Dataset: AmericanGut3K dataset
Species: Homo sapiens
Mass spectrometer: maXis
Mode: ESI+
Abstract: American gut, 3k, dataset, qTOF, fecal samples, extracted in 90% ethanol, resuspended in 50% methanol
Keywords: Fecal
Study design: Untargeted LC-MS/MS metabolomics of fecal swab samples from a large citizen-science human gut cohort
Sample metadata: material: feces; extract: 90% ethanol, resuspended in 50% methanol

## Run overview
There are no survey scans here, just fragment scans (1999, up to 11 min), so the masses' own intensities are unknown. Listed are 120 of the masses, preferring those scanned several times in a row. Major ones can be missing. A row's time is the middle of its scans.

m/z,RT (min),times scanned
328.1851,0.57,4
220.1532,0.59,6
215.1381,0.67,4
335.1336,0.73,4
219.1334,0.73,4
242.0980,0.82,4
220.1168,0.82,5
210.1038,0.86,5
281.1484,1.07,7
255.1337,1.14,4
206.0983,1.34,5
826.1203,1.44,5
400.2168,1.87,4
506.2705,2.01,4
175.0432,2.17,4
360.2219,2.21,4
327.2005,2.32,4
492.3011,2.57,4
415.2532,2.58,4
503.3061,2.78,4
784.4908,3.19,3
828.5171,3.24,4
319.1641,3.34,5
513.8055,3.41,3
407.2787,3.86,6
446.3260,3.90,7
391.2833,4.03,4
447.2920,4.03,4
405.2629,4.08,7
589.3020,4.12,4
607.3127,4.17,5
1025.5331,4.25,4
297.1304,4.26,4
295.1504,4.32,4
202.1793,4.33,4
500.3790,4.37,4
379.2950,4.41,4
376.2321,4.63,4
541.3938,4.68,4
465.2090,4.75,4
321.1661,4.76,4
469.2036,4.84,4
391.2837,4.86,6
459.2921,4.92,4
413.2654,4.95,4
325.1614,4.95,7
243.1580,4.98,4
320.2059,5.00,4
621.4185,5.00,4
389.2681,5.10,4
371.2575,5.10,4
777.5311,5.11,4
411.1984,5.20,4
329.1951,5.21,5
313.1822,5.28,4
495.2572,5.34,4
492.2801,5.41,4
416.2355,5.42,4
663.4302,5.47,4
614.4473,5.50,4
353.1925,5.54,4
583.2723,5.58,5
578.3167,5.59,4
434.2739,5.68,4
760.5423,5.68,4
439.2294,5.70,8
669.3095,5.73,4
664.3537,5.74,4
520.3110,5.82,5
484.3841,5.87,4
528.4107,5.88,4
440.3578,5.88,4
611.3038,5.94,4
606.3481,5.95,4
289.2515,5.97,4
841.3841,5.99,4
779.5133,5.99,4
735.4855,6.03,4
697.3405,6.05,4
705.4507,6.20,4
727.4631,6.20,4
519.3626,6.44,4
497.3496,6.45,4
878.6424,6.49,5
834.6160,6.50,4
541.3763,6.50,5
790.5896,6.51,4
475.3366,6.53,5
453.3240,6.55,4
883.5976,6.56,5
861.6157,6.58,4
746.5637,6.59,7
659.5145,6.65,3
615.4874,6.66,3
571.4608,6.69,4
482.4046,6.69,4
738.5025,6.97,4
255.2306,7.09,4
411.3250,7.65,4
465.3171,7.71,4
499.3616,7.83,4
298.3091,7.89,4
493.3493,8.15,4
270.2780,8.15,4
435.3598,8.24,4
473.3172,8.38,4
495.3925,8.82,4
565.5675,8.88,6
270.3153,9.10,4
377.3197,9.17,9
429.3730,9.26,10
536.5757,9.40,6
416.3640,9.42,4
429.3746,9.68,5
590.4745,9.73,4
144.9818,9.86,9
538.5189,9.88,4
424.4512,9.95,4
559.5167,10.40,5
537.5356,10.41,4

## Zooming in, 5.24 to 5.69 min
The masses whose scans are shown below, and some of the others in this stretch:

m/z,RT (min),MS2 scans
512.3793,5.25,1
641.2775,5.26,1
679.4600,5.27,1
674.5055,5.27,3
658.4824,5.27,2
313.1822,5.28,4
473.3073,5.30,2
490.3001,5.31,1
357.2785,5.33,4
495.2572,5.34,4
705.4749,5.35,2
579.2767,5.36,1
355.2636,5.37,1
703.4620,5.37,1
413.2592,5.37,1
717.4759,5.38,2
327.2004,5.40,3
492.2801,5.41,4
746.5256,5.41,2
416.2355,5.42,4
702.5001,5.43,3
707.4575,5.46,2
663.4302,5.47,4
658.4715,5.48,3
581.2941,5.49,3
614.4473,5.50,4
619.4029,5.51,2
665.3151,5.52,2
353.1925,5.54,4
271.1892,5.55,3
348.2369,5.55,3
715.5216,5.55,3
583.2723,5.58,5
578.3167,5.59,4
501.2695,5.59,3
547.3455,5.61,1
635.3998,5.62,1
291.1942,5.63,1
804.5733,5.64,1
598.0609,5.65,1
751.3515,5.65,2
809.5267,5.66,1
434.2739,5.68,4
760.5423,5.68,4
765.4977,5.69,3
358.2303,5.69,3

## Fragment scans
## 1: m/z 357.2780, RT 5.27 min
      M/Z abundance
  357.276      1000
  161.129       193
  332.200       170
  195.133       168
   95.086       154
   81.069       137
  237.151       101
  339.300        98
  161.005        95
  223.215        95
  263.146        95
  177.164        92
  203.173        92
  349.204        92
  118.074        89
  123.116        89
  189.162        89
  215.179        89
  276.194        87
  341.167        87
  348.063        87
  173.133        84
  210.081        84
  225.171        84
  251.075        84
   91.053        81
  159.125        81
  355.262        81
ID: Composition C24H37O2+; not identified further. This scan alone may not settle the call.

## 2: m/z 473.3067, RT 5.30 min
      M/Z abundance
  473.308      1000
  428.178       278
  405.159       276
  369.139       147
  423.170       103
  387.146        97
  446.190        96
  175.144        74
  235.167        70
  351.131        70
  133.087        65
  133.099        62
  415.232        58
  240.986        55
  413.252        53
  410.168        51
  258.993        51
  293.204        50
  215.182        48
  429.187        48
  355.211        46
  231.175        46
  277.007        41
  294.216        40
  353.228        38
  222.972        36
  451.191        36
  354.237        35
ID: No formula scored well. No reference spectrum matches.

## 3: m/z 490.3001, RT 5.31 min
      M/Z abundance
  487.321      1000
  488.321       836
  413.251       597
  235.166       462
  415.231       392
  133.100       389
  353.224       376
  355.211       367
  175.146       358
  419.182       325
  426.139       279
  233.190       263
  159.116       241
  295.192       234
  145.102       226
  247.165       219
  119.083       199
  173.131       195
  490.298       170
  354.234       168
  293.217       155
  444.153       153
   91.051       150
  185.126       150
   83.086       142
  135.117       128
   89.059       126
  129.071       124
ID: Best ion formula, uncertain: C24H44NO9+. This scan alone may not settle the call. Some main peaks are unassigned, so the spectrum may be mixed.

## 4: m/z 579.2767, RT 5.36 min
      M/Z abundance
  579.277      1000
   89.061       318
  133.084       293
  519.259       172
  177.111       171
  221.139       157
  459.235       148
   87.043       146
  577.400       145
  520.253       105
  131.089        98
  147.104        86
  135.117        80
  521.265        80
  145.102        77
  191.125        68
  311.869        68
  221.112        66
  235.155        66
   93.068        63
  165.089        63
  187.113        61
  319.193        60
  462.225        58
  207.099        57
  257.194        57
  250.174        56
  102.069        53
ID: Best ion formula, uncertain: C28H44NaO11+. This scan alone may not settle the call.

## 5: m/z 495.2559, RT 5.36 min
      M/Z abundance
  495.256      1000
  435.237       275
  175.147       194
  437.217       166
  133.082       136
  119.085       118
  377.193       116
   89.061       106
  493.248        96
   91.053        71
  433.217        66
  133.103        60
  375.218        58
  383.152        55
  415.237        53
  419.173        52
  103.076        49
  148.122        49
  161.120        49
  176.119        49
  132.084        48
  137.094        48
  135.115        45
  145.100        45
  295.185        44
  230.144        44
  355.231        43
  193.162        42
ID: Best ion formula, uncertain: C24H40NaO9+. This scan alone may not settle the call.

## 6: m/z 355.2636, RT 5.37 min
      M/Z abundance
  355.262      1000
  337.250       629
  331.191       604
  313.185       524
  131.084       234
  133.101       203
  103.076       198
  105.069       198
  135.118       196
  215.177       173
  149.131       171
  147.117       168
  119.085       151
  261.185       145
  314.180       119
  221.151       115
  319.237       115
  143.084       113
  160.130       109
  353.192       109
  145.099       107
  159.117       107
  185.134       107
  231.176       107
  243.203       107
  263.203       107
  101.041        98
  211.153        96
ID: Neutral losses: H2O to 337.250. Fragments: 337.250 C24H33O+, 131.084 C10H11+. Composition C24H35O2+; not identified further.

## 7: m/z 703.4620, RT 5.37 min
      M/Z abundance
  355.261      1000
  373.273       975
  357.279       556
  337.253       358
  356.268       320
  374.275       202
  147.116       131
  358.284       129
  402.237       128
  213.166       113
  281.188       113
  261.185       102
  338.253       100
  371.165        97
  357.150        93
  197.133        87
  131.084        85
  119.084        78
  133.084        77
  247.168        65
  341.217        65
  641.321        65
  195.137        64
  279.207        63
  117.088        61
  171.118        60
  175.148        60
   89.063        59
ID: Small ions: 147.116 C11H15+, 131.084 C10H11+, 119.084 C9H11+. No formula scored well. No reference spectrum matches.

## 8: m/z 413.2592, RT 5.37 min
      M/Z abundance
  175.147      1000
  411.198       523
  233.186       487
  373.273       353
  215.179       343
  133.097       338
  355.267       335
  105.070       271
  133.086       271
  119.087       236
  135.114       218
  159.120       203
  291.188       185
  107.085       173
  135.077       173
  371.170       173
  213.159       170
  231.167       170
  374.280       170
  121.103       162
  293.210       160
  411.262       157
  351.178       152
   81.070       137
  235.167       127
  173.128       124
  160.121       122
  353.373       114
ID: Small ions: 133.086 C6H13O3+, 107.085 C8H11+, 105.070 C8H9+. Commonly read as 133.086 (polyethylene glycol unit), though other structures fit. No formula scored well. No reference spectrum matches.

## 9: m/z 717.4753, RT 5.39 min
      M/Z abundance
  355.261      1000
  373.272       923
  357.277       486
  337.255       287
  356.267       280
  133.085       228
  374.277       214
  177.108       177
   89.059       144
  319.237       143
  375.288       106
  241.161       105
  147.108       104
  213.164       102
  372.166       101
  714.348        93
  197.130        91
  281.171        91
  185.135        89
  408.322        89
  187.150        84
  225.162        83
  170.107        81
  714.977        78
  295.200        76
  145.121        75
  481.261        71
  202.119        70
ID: Best ion formula, uncertain: C36H70NaO12+. The call may need more than this one scan. Estimated probability 0.58.
Structure candidates for C36H70O12 [M+Na]+, most likely first: CCCCCCCCCCCCCCCCCC(=O)OCCOCCOCCOCCOCCOCCOCCOCCOCC(=O)O: 23%; something else: 77%

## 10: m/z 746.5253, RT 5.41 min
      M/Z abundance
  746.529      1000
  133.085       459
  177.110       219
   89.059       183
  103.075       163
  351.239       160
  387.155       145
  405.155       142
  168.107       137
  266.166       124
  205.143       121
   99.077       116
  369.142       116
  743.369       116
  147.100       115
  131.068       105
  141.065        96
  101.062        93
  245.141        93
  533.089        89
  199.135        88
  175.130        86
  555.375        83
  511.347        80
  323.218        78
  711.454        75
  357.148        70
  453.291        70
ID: Small ions: 103.075 C5H11O2+, 89.059 C4H9O2+. Commonly read as 89.059 (polyethylene glycol unit), though other structures fit. No formula scored well. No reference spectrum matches.

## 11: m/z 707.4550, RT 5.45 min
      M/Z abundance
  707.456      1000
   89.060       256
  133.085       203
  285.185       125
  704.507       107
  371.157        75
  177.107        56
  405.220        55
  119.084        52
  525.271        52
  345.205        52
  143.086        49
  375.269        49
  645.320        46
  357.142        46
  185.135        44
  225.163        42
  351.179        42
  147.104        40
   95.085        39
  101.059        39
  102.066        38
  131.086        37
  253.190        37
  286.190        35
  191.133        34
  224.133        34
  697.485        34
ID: Small ions: 133.085 C6H13O3+, 119.084 C9H11+, 95.085 C7H11+, 89.060 C4H9O2+. Commonly read as 133.085 (polyethylene glycol unit), 89.060 (polyethylene glycol unit), though other structures fit. No formula scored well. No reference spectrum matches.

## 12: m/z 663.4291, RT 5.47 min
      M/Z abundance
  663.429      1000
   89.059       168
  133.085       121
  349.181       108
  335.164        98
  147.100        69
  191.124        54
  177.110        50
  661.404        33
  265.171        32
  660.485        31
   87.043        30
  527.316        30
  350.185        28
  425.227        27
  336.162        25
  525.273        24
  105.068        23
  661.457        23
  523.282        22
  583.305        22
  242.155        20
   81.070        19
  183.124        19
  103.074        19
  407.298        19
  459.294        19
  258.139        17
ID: [M+Na]+ of C32H64O12; a weak lead is CCCCCCCCCCCC(=O)OCCOCCOCCOCCOCCOCCOCCOCCOCCOCCO or something close to it. Estimated probability 0.68. Class: Fatty Acyls. Another ion of the same compound would help confirm this.

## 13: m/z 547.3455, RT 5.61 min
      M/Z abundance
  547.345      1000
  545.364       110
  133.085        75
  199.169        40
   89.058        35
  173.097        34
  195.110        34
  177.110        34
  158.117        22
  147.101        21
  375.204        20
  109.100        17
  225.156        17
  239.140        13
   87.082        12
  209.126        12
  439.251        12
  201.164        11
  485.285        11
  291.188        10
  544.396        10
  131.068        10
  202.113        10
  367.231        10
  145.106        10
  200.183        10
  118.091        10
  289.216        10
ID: Small ions: 147.101 C7H15O3+, 109.100 C8H13+, 89.058 C4H9O2+. Commonly read as 89.058 (polyethylene glycol unit), though other structures fit. No formula scored well. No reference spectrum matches.

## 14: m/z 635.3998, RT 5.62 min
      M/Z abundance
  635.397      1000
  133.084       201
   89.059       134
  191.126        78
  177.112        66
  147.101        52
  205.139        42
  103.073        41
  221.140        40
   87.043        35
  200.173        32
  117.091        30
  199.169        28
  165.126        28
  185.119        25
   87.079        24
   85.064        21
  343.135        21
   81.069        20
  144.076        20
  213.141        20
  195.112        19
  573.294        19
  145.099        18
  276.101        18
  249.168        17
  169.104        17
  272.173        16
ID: Small ions: 117.091 C6H13O2+, 89.059 C4H9O2+, 87.043 C4H7O2+, 81.069 C6H9+. Commonly read as 89.059 (polyethylene glycol unit), though other structures fit. No formula scored well. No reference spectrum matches.

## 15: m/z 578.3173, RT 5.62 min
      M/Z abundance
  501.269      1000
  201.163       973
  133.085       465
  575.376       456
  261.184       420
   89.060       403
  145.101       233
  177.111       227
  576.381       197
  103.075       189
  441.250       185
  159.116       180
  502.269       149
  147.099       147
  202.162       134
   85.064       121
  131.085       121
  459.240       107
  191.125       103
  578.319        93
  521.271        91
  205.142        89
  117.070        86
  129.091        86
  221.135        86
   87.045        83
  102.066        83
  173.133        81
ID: Assigned ions: 501.269 C25H41O10+, 201.163 C15H21+, 133.085 C6H13O3+. Best ion formula, uncertain: C27H48NO12+. Estimated probability 0.65.

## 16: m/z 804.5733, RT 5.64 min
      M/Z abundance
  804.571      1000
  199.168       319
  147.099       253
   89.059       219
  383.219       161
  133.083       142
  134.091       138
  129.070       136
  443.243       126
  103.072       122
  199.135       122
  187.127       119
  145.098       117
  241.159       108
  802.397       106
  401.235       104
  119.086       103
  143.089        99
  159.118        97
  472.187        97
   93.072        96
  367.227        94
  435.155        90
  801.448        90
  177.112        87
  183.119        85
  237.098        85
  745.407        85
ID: Small ions: 89.059 C4H9O2+. Commonly read as 89.059 (polyethylene glycol unit), though other structures fit. No formula scored well. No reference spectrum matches.

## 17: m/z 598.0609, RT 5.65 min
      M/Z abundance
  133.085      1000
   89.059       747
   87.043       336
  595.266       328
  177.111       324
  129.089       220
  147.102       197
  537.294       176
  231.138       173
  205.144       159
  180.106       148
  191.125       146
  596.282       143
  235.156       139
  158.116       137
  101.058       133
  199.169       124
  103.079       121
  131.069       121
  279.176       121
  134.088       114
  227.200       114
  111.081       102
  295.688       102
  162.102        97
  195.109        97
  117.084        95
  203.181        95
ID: Small ions: 133.085 C6H13O3+, 89.059 C4H9O2+, 87.043 C4H7O2+. Commonly read as 133.085 (polyethylene glycol unit), 89.059 (polyethylene glycol unit), though other structures fit. No formula scored well. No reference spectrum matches.

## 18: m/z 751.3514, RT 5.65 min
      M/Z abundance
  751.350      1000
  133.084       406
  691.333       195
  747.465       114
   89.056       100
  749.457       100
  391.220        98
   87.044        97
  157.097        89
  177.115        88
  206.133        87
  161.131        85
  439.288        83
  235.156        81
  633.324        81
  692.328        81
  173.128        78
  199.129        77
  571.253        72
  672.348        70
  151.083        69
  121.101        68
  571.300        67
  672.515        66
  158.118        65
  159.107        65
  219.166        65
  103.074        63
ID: Best ion formula, uncertain: C36H56NaO15+. This scan alone may not settle the call.

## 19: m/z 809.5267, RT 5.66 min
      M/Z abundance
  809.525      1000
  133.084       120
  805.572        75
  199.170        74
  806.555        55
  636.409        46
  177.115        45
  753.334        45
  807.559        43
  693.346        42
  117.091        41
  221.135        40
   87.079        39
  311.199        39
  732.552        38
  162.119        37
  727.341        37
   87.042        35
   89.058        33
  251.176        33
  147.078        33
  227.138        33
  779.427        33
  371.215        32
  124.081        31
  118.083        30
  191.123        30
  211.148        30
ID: Small ions: 87.042 C4H7O2+. No formula scored well. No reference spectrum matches.

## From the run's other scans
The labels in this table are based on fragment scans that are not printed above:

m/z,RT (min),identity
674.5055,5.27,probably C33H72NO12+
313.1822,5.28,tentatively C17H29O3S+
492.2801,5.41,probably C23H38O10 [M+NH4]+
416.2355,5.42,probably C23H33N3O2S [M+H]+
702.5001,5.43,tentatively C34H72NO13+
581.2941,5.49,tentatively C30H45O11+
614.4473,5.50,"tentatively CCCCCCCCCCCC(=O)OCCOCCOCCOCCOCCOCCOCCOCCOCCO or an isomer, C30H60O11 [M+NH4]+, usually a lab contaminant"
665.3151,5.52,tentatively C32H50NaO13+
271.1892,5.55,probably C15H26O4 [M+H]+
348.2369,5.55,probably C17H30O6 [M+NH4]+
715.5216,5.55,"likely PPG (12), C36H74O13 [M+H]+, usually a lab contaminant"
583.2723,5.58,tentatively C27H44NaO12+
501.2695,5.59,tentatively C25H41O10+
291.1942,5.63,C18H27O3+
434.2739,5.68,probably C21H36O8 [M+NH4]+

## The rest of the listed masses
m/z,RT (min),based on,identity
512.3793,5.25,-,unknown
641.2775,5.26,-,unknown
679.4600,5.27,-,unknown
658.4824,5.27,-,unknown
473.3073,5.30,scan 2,unknown
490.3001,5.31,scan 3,tentatively C24H44NO9+ (the spectrum may be mixed)
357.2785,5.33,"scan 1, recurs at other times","probably C24H37O2+ (perhaps background, or a peak's tail)"
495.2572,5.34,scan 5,tentatively C24H40NaO9+
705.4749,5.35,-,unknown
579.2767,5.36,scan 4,tentatively C28H44NaO11+
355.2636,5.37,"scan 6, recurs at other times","probably C24H35O2+ (perhaps background, or a peak's tail)"
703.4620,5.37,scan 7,unknown
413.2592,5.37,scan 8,unknown
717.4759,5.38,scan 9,tentatively C36H70NaO12+
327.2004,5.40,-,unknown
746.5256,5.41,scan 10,unknown
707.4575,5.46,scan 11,unknown
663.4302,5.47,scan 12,"tentatively CCCCCCCCCCCC(=O)OCCOCCOCCOCCOCCOCCOCCOCCOCCOCCO or an isomer, C32H64O12 [M+Na]+, usually a lab contaminant"
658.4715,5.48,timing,"probably [M+NH4]+ of the molecule that gives 663.4302 (C32H64O12), usually a lab contaminant"
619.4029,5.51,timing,"probably [M+Na]+ of the molecule that gives 614.4473 (tentatively CCCCCCCCCCCC(=O)OCCOCCOCCOCCOCCOCCOCCOCCOCCO or an isomer), usually a lab contaminant"
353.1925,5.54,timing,probably [M+Na]+ of the molecule that gives 348.2369 (C17H30O6)
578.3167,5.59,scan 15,tentatively C27H48NO12+
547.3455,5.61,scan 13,unknown
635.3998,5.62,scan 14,unknown
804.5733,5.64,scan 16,unknown
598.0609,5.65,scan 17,unknown
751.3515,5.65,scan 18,tentatively C36H56NaO15+
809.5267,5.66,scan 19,unknown
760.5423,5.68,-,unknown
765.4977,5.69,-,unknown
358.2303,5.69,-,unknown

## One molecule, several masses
- At 5.47 min, 2 masses probably come from one molecule, tentatively CCCCCCCCCCCC(=O)OCCOCCOCCOCCOCCOCCOCCOCCOCCOCCO or an isomer (C32H64O12), usually a lab contaminant: 663.4302 [M+Na]+ and 658.4715 [M+NH4]+.
- At 5.50 min, 2 masses probably come from one molecule, tentatively CCCCCCCCCCCC(=O)OCCOCCOCCOCCOCCOCCOCCOCCOCCO or an isomer (C30H60O11), usually a lab contaminant: 614.4473 [M+NH4]+ and 619.4029 [M+Na]+.
- At 5.55 min, 2 masses probably come from one molecule, C17H30O6: 348.2369 [M+NH4]+ and 353.1925 [M+Na]+.